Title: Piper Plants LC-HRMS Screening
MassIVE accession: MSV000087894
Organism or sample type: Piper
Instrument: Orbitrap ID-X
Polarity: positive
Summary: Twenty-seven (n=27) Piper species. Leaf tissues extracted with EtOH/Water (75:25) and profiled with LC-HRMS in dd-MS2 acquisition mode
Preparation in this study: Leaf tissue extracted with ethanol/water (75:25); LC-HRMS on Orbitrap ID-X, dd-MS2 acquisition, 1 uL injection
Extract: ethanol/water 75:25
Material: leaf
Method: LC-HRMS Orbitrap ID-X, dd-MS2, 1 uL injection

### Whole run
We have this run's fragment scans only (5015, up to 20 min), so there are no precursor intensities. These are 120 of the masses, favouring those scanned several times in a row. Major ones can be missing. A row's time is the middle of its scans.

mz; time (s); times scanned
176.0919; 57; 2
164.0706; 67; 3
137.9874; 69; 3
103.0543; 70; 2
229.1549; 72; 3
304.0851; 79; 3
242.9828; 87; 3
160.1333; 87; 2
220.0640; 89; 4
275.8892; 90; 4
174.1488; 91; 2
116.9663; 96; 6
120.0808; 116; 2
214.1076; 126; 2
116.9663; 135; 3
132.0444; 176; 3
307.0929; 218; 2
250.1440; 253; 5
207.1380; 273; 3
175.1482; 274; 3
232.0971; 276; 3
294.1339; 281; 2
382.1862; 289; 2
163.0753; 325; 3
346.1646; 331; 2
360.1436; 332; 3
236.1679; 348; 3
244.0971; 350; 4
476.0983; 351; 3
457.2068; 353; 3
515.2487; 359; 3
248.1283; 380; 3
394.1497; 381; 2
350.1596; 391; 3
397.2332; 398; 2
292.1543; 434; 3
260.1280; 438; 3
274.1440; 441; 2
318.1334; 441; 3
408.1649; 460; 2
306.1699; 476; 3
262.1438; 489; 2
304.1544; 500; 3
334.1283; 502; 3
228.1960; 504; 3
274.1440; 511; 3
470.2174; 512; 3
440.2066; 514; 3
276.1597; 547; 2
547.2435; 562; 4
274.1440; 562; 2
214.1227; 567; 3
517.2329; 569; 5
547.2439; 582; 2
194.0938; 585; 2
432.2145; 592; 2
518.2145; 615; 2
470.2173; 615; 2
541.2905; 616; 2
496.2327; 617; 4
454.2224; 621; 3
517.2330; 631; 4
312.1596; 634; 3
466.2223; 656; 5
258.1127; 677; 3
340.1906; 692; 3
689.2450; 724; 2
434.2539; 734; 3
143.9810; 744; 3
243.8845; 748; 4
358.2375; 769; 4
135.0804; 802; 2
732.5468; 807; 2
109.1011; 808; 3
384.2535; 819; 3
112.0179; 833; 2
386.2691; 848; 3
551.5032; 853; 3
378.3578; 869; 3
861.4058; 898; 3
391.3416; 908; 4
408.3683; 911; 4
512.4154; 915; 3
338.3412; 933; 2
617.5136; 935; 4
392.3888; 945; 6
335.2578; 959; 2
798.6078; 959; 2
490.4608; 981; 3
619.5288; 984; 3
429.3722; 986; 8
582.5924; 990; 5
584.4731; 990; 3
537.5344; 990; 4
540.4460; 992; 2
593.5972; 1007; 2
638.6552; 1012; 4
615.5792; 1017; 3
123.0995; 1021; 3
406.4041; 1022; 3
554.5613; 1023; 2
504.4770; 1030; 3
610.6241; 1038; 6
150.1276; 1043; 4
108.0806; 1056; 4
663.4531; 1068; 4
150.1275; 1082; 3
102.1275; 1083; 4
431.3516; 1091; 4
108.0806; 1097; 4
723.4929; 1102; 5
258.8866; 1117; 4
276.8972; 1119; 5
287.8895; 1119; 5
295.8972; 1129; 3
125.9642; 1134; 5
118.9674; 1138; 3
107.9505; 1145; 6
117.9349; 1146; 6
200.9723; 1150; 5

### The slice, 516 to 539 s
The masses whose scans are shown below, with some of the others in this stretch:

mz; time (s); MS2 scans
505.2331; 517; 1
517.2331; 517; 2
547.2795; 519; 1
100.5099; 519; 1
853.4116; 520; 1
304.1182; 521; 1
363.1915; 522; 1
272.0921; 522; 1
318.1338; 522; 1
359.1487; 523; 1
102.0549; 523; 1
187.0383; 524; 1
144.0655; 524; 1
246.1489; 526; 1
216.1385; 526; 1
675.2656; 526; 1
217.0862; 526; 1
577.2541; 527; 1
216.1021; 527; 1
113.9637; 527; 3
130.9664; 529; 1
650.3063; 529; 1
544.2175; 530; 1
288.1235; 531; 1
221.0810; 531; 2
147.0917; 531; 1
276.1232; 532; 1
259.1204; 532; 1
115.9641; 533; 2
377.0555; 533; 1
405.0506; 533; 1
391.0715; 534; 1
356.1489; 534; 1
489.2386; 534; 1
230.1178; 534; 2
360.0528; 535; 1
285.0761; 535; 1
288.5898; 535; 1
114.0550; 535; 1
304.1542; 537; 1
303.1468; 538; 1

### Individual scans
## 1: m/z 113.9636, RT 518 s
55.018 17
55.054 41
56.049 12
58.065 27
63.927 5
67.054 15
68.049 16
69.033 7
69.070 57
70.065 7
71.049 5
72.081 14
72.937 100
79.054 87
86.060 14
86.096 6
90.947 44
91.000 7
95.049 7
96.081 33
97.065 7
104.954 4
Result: Formula: undetermined. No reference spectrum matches.

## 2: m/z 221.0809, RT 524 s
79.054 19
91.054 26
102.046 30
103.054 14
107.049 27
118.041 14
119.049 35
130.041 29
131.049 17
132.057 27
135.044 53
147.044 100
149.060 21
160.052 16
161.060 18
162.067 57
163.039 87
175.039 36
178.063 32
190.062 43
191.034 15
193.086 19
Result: Composition C12H13O4+; not identified further. Possibly formed in the source.
Peak assignments:
  79.054 C6H7+
  91.054 C7H7+
  102.046 C8H6+•
  103.054 C8H7+
  107.049 C7H7O+
  118.041 C8H6O+•
  119.049 C8H7O+
  130.041 C9H6O+•
  131.049 C9H7O+ (loss of C3H6O3)
  132.057 C9H8O+•
  135.044 C8H7O2+ (loss of C4H6O2)
  147.044 C9H7O2+ (loss of C3H6O2)
  149.060 C9H9O2+ (loss of C3H4O2)
  160.052 C10H8O2+•
  161.060 C10H9O2+ (loss of C2H4O2)
  162.067 C10H10O2+•
  163.039 C9H7O3+ (loss of C3H6O)
  175.039 C10H7O3+ (loss of C2H6O)
  178.063 C10H10O3+•
  190.062 C11H10O3+•
  191.034 C10H7O4+ (loss of C2H6)
  193.086 C11H13O3+ (loss of CO)

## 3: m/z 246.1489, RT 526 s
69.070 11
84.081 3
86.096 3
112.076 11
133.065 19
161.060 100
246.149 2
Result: Tentatively 3-(4-methoxyphenyl)-1-piperidin-1-ylprop-2-en-1-one, COc1ccc(C=CC(=O)N2CCCCC2)cc1 (C15H19NO2, [M+H]+).
Chance of each structure for C15H19NO2 [M+H]+:
  3-(4-methoxyphenyl)-1-piperidin-1-ylprop-2-en-1-one, COc1ccc(C=CC(=O)N2CCCCC2)cc1 0.57
  none of these 0.43
Peak assignments:
  69.070 C5H9+
  112.076 C6H10NO+
  133.065 C9H9O+
  161.060 C10H9O2+ (loss of C5H11N)
  246.149 C15H20NO2+ precursor

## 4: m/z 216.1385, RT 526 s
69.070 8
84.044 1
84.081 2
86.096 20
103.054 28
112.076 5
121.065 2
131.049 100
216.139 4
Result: Tentatively N-Cinnamoylpiperidine, O=C(C=Cc1ccccc1)N1CCCCC1 (C14H17NO, [M+H]+).
Chance of each structure for C14H17NO [M+H]+:
  N-Cinnamoylpiperidine, O=C(C=Cc1ccccc1)N1CCCCC1 0.55
  none of these 0.45
Peak assignments:
  69.070 C5H9+
  86.096 C5H12N+
  103.054 C8H7+
  112.076 C6H10NO+
  131.049 C9H7O+ (loss of C5H11N)
  216.139 C14H18NO+ precursor

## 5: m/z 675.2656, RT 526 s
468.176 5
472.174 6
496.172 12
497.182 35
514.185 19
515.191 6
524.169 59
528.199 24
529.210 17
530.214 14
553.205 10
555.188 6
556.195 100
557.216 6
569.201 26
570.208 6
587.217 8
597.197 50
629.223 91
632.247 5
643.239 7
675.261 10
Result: Neutral losses: C2H6O to 629.223. Candidate ion formulas, none certain: C35H39N4O10+ 0.09. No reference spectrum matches.

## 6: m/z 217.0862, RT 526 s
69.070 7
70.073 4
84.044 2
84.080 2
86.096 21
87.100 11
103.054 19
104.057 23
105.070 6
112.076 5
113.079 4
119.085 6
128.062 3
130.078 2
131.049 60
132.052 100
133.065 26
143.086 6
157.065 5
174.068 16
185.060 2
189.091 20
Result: Neutral losses: CO to 189.091. Fragments with one fitting formula: 143.086 C11H11+, 119.085 C9H11+, 105.070 C8H9+, 103.054 C8H7+, 86.096 C5H12N+, 69.070 C5H9+. Formula: undetermined. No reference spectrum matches.

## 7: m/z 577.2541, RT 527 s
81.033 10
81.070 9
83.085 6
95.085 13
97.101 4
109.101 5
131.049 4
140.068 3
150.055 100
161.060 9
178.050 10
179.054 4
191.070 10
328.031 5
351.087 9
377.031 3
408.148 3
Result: C32H37N2O8+; most likely C32H36N2O8 as [M+H]+. No structure assigned.
Chance of each structure for C32H36N2O8 [M+H]+:
  CN1C(=O)C(=C(O)C=CC=CC=CC2C=CCCC2C=CC=CC=CC(O)=C2C(=O)C(CO)N(C)C2=O)C(=O)C1CO 0.44
  none of these 0.56
Peak assignments:
  81.033 C5H5O+
  81.070 C6H9+
  83.085 C6H11+
  95.085 C7H11+
  109.101 C8H13+
  150.055 C8H8NO2+
  161.060 C10H9O2+
  178.050 C9H8NO3+
  191.070 C11H11O3+
  351.087 C20H15O6+

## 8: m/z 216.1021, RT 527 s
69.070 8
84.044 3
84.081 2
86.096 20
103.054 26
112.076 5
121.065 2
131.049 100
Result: Composition C13H14NO2+; not identified further.
Peak assignments:
  69.070 C5H9+
  103.054 C8H7+
  112.076 C6H10NO+
  131.049 C9H7O+ (loss of C4H7NO)

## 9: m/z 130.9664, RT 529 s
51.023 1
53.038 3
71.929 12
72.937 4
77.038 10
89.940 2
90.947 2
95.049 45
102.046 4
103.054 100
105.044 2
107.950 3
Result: Reads as inorganic or metal-containing ion. A better scan would help confirm this.

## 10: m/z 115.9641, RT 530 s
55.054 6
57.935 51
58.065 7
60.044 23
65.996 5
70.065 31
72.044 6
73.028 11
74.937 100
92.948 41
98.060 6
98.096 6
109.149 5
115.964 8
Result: Likely nickel adduct ion: NiC2H4NO+.

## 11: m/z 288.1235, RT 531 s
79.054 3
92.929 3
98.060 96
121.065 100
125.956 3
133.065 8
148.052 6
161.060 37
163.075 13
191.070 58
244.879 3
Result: Best ion formula, uncertain: C16H18NO4+.
Chance of each structure for C16H17NO4 [M+H]+:
  COc1ccc(C=CC(=O)N2CCC=CC2=O)cc1OC 0.15
  none of these 0.85
Peak assignments:
  98.060 C5H8NO+
  121.065 C8H9O+
  133.065 C9H9O+
  161.060 C10H9O2+
  163.075 C10H11O2+
  191.070 C11H11O3+ (loss of C5H7NO)

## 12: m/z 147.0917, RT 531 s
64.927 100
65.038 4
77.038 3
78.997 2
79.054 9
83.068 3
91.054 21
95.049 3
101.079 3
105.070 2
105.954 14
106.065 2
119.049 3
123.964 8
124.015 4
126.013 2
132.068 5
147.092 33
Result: Best ion formula, uncertain: C9H11N2+. The call may need more than this one scan. Some main peaks are unassigned, so the spectrum may be mixed.

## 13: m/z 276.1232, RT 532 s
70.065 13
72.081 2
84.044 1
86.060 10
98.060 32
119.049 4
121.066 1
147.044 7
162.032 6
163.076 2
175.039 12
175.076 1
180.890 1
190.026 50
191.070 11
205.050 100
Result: C15H18NO4+; most likely C15H17NO4 as [M+H]+. No structure assigned.
Chance of each structure for C15H17NO4 [M+H]+:
  COc1cc2c(cc1C=CC(=O)N1CCCC1)OCO2 0.49
  COc1cc(C=CC(=O)N2CCCC2)cc2c1OCO2 0.05
  none of these 0.46
Peak assignments:
  70.065 C4H8N+
  86.060 C4H8NO+
  98.060 C5H8NO+
  119.049 C8H7O+
  147.044 C9H7O2+
  175.039 C10H7O3+
  190.026 C10H6O4+•
  191.070 C11H11O3+ (loss of C4H7NO)
  205.050 C11H9O4+ (loss of C4H9N)

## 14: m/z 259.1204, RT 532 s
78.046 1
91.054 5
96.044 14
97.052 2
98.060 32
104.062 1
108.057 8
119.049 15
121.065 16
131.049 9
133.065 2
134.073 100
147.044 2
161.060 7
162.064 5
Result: Fragments with one fitting formula: 121.065 C8H9O+, 98.060 C5H8NO+, 96.044 C5H6NO+, 91.054 C7H7+. Candidate ion formulas, none certain: C11H20N2O3P+ 0.11. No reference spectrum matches.

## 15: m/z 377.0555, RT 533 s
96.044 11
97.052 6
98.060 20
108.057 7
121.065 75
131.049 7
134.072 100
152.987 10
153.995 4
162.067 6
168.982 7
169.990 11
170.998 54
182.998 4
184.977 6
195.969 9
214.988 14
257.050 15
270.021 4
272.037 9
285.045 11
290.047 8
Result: Fragments with one fitting formula: 121.065 C8H9O+, 98.060 C5H8NO+, 96.044 C5H6NO+. Candidate ion formulas, none certain: C15H13N4O6S+ 0.14. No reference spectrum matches.

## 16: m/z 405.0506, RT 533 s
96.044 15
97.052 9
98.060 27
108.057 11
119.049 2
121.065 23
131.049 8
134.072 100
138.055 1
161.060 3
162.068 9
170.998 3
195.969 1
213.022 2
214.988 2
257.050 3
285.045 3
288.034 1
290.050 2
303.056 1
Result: Candidate ion formulas, none certain: C19H12F3N2O3S+ 0.87; C16H13N4O7S+ 0.11. Top candidate: [M+H]+ of C19H11F3N2O3S. If C19H12F3N2O3S+: peaks explained: 131.049 C9H7O+, 121.065 C8H9O+, 98.060 C5H8NO+, 96.044 C5H6NO+. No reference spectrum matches.

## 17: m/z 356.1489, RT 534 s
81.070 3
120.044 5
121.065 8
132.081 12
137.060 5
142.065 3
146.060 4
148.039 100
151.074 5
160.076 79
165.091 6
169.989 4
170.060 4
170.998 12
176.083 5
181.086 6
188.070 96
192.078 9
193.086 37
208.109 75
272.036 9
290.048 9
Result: C20H22NO5+; most likely C20H21NO5 as [M+H]+. No structure assigned.
Peak assignments:
  120.044 C7H6NO+
  121.065 C8H9O+
  132.081 C9H10N+
  137.060 C8H9O2+
  146.060 C9H8NO+
  148.039 C8H6NO2+
  151.074 C9H11O2+
  160.076 C10H10NO+
  165.091 C10H13O2+
  181.086 C10H13O3+
  188.070 C11H10NO2+
  193.086 C11H13O3+
  208.109 C12H16O3+•

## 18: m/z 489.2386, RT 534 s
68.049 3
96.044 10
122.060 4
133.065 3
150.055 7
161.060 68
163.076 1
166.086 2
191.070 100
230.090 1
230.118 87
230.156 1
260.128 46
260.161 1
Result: Best ion formula, uncertain: C29H33N2O5+.
Peak assignments:
  96.044 C5H6NO+
  150.055 C8H8NO2+
  161.060 C10H9O2+
  191.070 C11H11O3+
  230.118 C14H16NO2+
  260.128 C15H18NO3+

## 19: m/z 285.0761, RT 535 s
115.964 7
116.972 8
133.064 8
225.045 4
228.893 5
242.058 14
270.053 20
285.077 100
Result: Tentatively Acacetin, COc1ccc(-c2cc(=O)c3c(O)cc(O)cc3o2)cc1 (C16H12O5, [M+H]+). Likely class: Flavonoids.
Chance of each structure:
  Acacetin, COc1ccc(-c2cc(=O)c3c(O)cc(O)cc3o2)cc1 as [M+H]+ 0.53
  2-(3-hydroxy-4-methoxyphenyl)chromenylium-5,7-diol, COc1ccc(-c2ccc3c(O)cc(O)cc3[o+]2)cc1O as [M]+ 0.04
  biochanin A, COc1ccc(-c2coc3cc(O)cc(O)c3c2=O)cc1 as [M+H]+ 0.04
  none of these 0.39
Peak assignments:
  133.064 C9H9O+
  242.058 C14H10O4+•
  270.053 C15H10O5+•
  285.077 C16H13O5+ precursor

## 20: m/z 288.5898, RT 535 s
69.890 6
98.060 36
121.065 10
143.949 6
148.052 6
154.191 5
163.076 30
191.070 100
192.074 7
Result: Formula: undetermined. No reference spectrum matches.

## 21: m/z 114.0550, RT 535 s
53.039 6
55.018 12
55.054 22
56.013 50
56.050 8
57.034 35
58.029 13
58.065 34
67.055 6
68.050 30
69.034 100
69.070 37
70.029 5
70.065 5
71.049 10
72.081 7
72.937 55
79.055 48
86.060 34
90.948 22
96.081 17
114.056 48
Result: Composition C5H8NO2+; not identified further. Possibly formed in the source.
Peak assignments:
  53.039 C4H5+ (loss of CH3NO2)
  55.018 C3H3O+ (loss of C2H5NO)
  55.054 C4H7+ (loss of CHNO2)
  56.013 C2H2NO+ (loss of C3H6O)
  56.050 C3H6N+ (loss of C2H2O2)
  57.034 C3H5O+ (loss of C2H3NO)
  58.029 C2H4NO+ (loss of C3H4O)
  58.065 C3H8N+ (loss of C2O2)
  68.050 C4H6N+ (loss of CH2O2)
  69.034 C4H5O+ (loss of CH3NO)
  70.029 C3H4NO+ (loss of C2H4O)
  70.065 C4H8N+ (loss of CO2)
  71.049 C4H7O+ (loss of HNCO)
  86.060 C4H8NO+ (loss of CO)
  114.056 C5H8NO2+ precursor

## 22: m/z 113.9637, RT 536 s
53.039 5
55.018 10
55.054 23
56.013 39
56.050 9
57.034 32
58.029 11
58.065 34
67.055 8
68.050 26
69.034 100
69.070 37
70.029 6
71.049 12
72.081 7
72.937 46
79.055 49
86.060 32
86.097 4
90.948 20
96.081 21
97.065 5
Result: Formula: undetermined. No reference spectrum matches.

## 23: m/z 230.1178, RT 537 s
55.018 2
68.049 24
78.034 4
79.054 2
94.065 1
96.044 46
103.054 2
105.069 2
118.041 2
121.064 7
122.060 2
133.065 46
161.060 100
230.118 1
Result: Level 3: related to the [M+H]+ ion of Piperlotine A, COc1ccc(C=CC(=O)N2CCCC2)cc1, with -H2 (-2.0157 Da). So [M+H]+ of C14H15NO2. Reads as two fewer hydrogens (one more ring or double bond). The link is tentative.
Peak assignments:
  55.018 C3H3O+
  68.049 C4H6N+
  79.054 C6H7+
  96.044 C5H6NO+
  103.054 C8H7+
  105.069 C8H9+
  122.060 C7H8NO+
  133.065 C9H9O+ (loss of C5H7NO)
  161.060 C10H9O2+ (loss of C4H7N)
  230.118 C14H16NO2+ precursor

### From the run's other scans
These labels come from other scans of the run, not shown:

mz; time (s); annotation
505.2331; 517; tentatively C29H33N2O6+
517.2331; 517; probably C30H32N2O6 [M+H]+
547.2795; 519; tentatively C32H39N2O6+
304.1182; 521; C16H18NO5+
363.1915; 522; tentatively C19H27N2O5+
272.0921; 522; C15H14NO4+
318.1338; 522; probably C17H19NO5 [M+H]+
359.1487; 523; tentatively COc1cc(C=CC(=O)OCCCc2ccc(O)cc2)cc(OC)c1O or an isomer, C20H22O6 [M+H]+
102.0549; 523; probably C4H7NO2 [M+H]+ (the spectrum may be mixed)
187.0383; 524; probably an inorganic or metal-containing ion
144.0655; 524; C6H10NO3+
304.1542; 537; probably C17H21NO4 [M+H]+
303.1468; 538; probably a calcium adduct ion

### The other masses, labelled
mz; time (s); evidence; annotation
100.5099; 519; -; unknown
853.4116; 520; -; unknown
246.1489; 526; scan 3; tentatively 3-(4-methoxyphenyl)-1-piperidin-1-ylprop-2-en-1-one, C15H19NO2 [M+H]+
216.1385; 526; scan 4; tentatively N-Cinnamoylpiperidine, C14H17NO [M+H]+
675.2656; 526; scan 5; unknown
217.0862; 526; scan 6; unknown
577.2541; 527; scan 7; probably C32H36N2O8 [M+H]+
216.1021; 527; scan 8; C13H14NO2+
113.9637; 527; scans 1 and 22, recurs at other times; unknown (perhaps background, or a peak's tail)
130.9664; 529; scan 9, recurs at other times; probably an inorganic or metal-containing ion (perhaps background, or a peak's tail)
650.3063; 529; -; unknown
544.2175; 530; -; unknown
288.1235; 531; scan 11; tentatively C16H18NO4+
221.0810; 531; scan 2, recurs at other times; C12H13O4+ (perhaps background, or a peak's tail)
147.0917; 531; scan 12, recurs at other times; tentatively C9H11N2+ (the spectrum may be mixed) (perhaps background, or a peak's tail)
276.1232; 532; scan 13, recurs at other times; probably C15H17NO4 [M+H]+ (perhaps background, or a peak's tail)
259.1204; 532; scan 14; unknown
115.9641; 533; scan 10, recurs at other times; probably a nickel adduct ion (perhaps background, or a peak's tail)
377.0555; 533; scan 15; unknown
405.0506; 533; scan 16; unknown
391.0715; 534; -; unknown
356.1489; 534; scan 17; probably C20H21NO5 [M+H]+
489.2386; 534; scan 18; tentatively C29H33N2O5+
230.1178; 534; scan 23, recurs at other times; probably C14H15NO2 [M+H]+ (perhaps background, or a peak's tail)
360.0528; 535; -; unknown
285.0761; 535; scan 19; tentatively Acacetin, C16H12O5 [M+H]+
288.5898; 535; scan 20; unknown
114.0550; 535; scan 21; C5H8NO2+